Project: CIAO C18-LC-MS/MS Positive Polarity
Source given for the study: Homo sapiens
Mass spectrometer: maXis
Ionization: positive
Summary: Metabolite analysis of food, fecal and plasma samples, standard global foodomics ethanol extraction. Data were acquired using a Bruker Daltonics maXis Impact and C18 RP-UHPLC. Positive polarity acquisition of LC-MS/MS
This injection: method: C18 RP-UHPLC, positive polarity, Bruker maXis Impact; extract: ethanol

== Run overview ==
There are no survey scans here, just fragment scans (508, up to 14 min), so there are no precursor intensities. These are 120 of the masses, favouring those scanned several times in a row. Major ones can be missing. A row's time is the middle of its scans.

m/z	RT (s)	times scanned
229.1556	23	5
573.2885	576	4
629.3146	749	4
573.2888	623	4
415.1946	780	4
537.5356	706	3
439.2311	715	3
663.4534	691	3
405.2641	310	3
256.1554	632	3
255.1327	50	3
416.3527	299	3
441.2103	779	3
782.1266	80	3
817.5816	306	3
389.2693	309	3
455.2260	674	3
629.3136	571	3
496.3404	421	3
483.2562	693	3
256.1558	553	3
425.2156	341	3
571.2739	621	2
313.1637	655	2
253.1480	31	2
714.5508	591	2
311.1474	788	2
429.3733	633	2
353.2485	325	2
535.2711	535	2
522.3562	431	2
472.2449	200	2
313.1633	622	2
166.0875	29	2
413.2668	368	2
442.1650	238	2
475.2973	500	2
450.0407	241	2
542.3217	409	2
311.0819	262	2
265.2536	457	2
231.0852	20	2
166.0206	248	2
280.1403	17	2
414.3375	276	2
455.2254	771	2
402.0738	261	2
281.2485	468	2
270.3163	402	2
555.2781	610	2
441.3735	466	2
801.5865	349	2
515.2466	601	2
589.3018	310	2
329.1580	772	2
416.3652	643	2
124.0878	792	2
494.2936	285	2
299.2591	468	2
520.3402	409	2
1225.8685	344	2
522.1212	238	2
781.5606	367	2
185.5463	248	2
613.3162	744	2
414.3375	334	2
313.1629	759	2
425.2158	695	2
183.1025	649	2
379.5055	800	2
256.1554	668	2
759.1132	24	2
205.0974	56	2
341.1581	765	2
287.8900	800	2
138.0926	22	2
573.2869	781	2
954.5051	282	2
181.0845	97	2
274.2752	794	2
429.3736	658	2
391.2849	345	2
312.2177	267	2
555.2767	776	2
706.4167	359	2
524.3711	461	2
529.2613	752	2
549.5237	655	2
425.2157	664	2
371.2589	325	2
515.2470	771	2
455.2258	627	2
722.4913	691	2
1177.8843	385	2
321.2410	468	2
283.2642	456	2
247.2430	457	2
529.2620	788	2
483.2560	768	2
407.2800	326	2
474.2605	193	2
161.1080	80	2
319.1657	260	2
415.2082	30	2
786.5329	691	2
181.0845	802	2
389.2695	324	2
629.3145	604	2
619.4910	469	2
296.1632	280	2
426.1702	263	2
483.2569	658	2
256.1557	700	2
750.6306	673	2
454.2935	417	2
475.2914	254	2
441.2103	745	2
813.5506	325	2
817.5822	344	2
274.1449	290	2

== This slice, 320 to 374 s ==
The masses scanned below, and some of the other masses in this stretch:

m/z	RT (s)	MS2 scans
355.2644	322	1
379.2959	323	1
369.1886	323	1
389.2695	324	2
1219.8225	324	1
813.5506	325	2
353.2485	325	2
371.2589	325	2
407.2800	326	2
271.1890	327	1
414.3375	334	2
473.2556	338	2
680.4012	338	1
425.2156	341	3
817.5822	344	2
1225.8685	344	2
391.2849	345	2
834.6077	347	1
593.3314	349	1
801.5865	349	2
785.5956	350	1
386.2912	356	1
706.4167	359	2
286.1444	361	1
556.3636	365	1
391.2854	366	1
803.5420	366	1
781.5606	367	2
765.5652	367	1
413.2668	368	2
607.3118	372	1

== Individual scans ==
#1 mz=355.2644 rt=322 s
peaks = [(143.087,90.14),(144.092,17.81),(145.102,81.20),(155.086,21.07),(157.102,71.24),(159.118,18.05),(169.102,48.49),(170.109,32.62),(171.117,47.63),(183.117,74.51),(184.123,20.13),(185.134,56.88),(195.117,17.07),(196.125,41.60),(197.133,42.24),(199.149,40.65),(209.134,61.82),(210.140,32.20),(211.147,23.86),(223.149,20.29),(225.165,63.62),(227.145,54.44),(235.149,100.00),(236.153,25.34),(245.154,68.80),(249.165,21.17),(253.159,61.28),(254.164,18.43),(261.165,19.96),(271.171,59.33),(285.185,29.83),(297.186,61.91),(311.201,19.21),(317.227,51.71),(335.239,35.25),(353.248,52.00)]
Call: Ion formula C24H35O2+; adduct and structure open. May be an in-source fragment.
Peak formulas, by exact mass: 143.087 C11H11+; 145.102 C11H13+; 155.086 C12H11+; 157.102 C12H13+; 159.118 C12H15+; 169.102 C13H13+; 171.117 C13H15+; 183.117 C14H15+; 185.134 C14H17+; 199.149 C15H19+; 209.134 C16H17+; 223.149 C17H19+; 225.165 C17H21+; 227.145 C16H19O+; 253.159 C18H21O+; 271.171 C18H23O2+ (loss of C6H12); 297.186 C20H25O2+ (loss of C4H10)

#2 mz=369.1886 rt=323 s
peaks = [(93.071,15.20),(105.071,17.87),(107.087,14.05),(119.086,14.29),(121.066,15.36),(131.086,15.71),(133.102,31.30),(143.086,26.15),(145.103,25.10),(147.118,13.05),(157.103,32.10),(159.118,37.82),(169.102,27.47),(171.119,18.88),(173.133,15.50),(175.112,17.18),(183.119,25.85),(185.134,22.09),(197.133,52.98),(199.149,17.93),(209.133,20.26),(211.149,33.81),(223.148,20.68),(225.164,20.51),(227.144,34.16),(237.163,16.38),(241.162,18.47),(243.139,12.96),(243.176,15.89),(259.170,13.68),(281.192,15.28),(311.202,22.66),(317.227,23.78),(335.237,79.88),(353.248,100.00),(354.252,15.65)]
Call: By mass alone: 173.133 C13H17+, 171.119 C13H15+, 169.102 C13H13+, 159.118 C12H15+, 147.118 C11H15+, 145.103 C11H13+, 143.086 C11H11+, 133.102 C10H13+, 131.086 C10H11+, 121.066 C8H9O+, 119.086 C9H11+, 105.071 C8H9+, 93.071 C7H9+.

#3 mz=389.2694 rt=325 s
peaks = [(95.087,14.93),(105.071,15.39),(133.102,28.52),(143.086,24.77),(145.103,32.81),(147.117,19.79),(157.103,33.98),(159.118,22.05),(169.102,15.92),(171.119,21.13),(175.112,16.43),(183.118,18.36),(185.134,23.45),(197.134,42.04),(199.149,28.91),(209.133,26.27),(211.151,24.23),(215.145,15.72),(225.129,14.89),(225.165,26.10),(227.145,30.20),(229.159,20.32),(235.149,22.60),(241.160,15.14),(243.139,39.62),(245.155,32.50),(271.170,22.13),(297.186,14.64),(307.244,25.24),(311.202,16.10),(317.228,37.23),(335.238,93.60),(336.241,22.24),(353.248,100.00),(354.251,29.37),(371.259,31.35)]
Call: Ion formula C24H37O4+; adduct and structure open. Likely class: Steroids and steroid derivatives.
Peak formulas, by exact mass: 95.087 C7H11+; 105.071 C8H9+; 133.102 C10H13+; 143.086 C11H11+; 145.103 C11H13+; 147.117 C11H15+; 157.103 C12H13+; 159.118 C12H15+; 169.102 C13H13+; 171.119 C13H15+; 175.112 C12H15O+; 183.118 C14H15+; 185.134 C14H17+; 197.134 C15H17+; 199.149 C15H19+; 211.151 C16H19+; 215.145 C15H19O+; 225.165 C17H21+; 227.145 C16H19O+; 241.160 C17H21O+; 243.139 C16H19O2+; 245.155 C16H21O2+; 307.244 C23H31+; 311.202 C21H27O2+; 317.228 C24H29+; 371.259 C24H35O3+ (loss of H2O)

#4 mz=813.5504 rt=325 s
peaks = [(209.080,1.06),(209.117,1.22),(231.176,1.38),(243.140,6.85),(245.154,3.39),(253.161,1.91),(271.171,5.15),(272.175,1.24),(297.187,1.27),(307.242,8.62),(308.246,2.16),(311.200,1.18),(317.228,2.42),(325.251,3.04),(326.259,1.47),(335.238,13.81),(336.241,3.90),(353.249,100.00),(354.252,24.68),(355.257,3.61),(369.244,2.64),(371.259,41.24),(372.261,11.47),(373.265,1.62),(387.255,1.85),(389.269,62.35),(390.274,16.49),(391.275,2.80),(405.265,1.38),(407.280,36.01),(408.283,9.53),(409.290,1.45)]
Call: Ion formula C48H77O10+; adduct and structure open. Likely class: Steroids and steroid derivatives.
Peak formulas, by exact mass: 243.140 C16H19O2+; 271.171 C18H23O2+; 335.238 C24H31O+; 353.249 C24H33O2+; 371.259 C24H35O3+

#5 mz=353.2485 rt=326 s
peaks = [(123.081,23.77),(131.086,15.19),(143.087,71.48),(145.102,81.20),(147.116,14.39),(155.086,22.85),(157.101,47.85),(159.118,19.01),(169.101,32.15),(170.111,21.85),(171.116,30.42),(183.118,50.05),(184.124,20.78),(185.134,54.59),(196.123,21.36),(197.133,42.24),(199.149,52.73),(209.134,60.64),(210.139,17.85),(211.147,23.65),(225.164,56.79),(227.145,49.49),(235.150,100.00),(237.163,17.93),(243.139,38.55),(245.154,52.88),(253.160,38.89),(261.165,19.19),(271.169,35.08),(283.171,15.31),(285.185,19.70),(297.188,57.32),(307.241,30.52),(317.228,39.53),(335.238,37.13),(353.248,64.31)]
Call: Ion formula C24H33O2+; adduct and structure open. Likely class: Steroids and steroid derivatives. May be an in-source fragment.
Peak formulas, by exact mass: 131.086 C10H11+; 143.087 C11H11+; 145.102 C11H13+; 155.086 C12H11+; 159.118 C12H15+; 170.111 C13H14+•; 183.118 C14H15+; 185.134 C14H17+; 199.149 C15H19+; 209.134 C16H17+; 227.145 C16H19O+; 235.150 C18H19+; 243.139 C16H19O2+; 253.160 C18H21O+; 283.171 C19H23O2+ (loss of C5H10); 297.188 C20H25O2+ (loss of C4H8); 317.228 C24H29+ (loss of 2 H2O); 335.238 C24H31O+ (loss of H2O); 353.248 precursor

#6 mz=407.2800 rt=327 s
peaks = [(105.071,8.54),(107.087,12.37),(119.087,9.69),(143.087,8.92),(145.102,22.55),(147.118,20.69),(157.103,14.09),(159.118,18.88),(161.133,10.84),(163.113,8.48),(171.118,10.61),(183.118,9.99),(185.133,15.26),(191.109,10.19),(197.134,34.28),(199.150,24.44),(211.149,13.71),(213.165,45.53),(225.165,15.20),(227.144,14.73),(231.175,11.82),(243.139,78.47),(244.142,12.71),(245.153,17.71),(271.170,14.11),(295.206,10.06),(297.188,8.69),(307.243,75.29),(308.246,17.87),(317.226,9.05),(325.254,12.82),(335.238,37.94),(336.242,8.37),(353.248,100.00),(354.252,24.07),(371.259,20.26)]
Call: Ion formula C24H39O5+; adduct and structure open.

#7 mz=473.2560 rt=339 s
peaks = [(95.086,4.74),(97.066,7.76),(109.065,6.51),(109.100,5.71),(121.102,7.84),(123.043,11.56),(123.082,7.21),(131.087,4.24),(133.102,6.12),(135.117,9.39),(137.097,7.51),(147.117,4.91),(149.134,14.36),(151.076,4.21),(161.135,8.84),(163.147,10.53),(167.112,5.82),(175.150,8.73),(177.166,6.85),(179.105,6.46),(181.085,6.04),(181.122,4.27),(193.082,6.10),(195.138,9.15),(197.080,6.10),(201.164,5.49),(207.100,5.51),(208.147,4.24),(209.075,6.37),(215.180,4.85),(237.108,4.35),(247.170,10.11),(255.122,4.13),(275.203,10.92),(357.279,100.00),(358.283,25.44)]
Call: By mass alone: 149.134 C11H17+, 133.102 C10H13+, 109.065 C7H9O+.

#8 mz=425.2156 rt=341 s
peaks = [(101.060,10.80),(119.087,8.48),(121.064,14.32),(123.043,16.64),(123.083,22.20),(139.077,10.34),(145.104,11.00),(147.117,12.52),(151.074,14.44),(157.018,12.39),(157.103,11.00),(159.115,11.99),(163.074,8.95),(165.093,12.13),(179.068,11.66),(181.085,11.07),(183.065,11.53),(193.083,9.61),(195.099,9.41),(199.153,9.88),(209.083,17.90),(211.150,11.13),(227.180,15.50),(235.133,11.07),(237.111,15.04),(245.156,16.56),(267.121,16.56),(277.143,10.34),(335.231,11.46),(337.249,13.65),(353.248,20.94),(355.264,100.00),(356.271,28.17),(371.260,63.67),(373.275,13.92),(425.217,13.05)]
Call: Best ion formula, uncertain: C20H34NaO8+. The call may need more than this one scan. Some main peaks are unassigned, so the spectrum may be mixed.

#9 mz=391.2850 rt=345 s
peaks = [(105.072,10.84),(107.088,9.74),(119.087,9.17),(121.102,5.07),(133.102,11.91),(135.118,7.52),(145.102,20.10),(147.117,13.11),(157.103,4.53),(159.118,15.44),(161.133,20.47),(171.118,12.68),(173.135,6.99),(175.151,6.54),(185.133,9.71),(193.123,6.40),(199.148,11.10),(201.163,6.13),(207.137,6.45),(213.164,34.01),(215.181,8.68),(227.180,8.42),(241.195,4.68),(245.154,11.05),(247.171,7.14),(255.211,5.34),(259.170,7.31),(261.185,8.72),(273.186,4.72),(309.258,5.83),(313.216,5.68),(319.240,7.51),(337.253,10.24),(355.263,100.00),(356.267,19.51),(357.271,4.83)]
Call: Ion formula C24H39O4+; adduct and structure open.

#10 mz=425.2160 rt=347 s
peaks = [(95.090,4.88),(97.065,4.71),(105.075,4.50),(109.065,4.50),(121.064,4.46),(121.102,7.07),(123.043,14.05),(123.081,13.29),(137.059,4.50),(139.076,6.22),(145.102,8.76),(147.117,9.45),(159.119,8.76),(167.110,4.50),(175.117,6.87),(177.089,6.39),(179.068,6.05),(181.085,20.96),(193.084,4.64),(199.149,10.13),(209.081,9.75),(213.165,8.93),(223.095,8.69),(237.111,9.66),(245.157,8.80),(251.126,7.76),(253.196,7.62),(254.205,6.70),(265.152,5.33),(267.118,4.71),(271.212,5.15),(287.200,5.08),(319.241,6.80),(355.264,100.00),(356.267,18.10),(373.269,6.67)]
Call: Best ion formula, uncertain: C20H34NaO8+. The call may need more than this one scan. Some main peaks are unassigned, so the spectrum may be mixed.

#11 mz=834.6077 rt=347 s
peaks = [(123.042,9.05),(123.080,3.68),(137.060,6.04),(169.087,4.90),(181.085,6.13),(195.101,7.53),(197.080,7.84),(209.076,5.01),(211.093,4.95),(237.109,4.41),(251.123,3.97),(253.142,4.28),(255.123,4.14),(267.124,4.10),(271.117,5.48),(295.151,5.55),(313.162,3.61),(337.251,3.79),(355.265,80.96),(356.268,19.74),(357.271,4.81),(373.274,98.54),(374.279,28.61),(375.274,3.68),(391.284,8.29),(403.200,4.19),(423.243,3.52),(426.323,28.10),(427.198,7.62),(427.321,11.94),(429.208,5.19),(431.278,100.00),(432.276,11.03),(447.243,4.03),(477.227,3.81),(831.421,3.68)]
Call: Ion formula C48H84NO10+; adduct and structure open. Likely class: Steroids and steroid derivatives.
Peak formulas, by exact mass: 169.087 C9H13O3+; 267.124 C14H19O5+; 295.151 C23H19+; 355.265 C24H35O2+; 403.200 C19H31O9+; 426.323 C24H44NO5+; 427.198 C21H31O9+; 429.208 C28H29O4+; 431.278 C33H35+; 432.276 C25H38NO5+; 447.243 C25H35O7+

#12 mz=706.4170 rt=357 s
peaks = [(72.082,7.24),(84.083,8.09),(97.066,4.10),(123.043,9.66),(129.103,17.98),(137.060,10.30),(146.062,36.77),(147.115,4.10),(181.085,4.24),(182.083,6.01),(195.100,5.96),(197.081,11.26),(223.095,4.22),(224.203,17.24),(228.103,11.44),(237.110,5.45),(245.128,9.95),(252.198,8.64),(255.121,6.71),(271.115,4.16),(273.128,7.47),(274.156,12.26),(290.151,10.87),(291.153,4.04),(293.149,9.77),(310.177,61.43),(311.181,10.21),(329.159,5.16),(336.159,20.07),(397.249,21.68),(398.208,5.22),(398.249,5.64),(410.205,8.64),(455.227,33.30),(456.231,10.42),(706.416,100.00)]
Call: By mass alone: 97.066 C6H9O+, 72.082 C4H10N+.

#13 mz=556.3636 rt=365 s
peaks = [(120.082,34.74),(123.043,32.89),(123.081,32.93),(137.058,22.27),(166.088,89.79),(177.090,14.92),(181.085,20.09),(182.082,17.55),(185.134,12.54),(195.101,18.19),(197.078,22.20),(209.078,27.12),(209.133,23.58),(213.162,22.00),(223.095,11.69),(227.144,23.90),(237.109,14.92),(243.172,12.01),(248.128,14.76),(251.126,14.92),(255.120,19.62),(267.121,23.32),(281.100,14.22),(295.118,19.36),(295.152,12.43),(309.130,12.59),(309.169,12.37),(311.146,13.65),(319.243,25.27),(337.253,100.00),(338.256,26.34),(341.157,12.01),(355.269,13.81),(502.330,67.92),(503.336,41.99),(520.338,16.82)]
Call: [M+H]+ of C33H49NO6; probably Phe-CA, CC(CCC(=O)NC(Cc1ccccc1)C(=O)O)C1CCC2C3C(O)CC4CC(O)CCC4(C)C3CC(O)C12C or a near isomer.

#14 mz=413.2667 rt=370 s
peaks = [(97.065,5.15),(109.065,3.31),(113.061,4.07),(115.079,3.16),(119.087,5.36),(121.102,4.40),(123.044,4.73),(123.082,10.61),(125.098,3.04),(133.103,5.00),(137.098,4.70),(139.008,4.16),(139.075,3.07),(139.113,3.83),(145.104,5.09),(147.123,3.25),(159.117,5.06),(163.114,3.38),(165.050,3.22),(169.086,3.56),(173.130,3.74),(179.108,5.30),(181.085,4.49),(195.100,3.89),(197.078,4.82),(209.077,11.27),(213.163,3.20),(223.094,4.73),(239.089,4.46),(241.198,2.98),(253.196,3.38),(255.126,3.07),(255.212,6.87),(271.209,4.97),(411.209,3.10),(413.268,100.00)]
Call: Ion C24H38NaO4+, likely [M+Na]+ of C24H38O4; structure open.

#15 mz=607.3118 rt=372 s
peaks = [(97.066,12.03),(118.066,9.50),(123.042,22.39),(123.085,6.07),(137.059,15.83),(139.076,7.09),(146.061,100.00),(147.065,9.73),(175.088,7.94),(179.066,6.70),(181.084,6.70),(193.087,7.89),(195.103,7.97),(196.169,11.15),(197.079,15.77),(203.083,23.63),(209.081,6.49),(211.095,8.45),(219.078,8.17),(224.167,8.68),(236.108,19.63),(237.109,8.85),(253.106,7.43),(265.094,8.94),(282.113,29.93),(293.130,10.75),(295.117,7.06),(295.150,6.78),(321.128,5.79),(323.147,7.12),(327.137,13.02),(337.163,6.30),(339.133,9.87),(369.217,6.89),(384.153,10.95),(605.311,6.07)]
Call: By mass alone: 118.066 C8H8N+.

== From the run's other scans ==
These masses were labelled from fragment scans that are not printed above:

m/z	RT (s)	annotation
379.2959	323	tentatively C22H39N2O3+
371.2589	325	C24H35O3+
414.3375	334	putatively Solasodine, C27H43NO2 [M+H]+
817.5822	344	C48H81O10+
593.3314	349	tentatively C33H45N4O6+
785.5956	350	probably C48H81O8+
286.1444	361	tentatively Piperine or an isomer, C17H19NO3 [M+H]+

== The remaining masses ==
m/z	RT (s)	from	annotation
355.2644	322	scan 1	C24H35O2+
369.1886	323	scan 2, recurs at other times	no label (perhaps background, or a peak's tail)
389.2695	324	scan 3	C24H37O4+
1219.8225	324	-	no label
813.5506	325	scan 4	C48H77O10+
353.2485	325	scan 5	C24H33O2+
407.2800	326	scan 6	probably C24H39O5+
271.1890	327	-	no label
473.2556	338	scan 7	no label
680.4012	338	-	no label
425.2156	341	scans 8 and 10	tentatively C20H34NaO8+ (the spectrum may be mixed)
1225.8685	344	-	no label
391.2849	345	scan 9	probably C24H39O4+
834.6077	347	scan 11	C48H84NO10+
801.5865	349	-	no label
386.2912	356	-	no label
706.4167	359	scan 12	no label
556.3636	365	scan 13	likely Phe-CA or an isomer, C33H49NO6 [M+H]+
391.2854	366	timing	probably [M+H]+ of the molecule that gives 413.2668 (C24H38O4)
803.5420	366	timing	probably [2M+Na]+ of the molecule that gives 413.2668 (C24H38O4)
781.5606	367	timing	probably [2M+H]+ of the molecule that gives 413.2668 (C24H38O4)
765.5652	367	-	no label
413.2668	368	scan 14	probably C24H38O4 [M+Na]+
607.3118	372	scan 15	no label

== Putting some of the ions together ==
- At 368 s, 4 masses probably come from one molecule, C24H38O4: 413.2668 [M+Na]+, 391.2854 [M+H]+, 781.5606 [2M+H]+ and 803.5420 [2M+Na]+.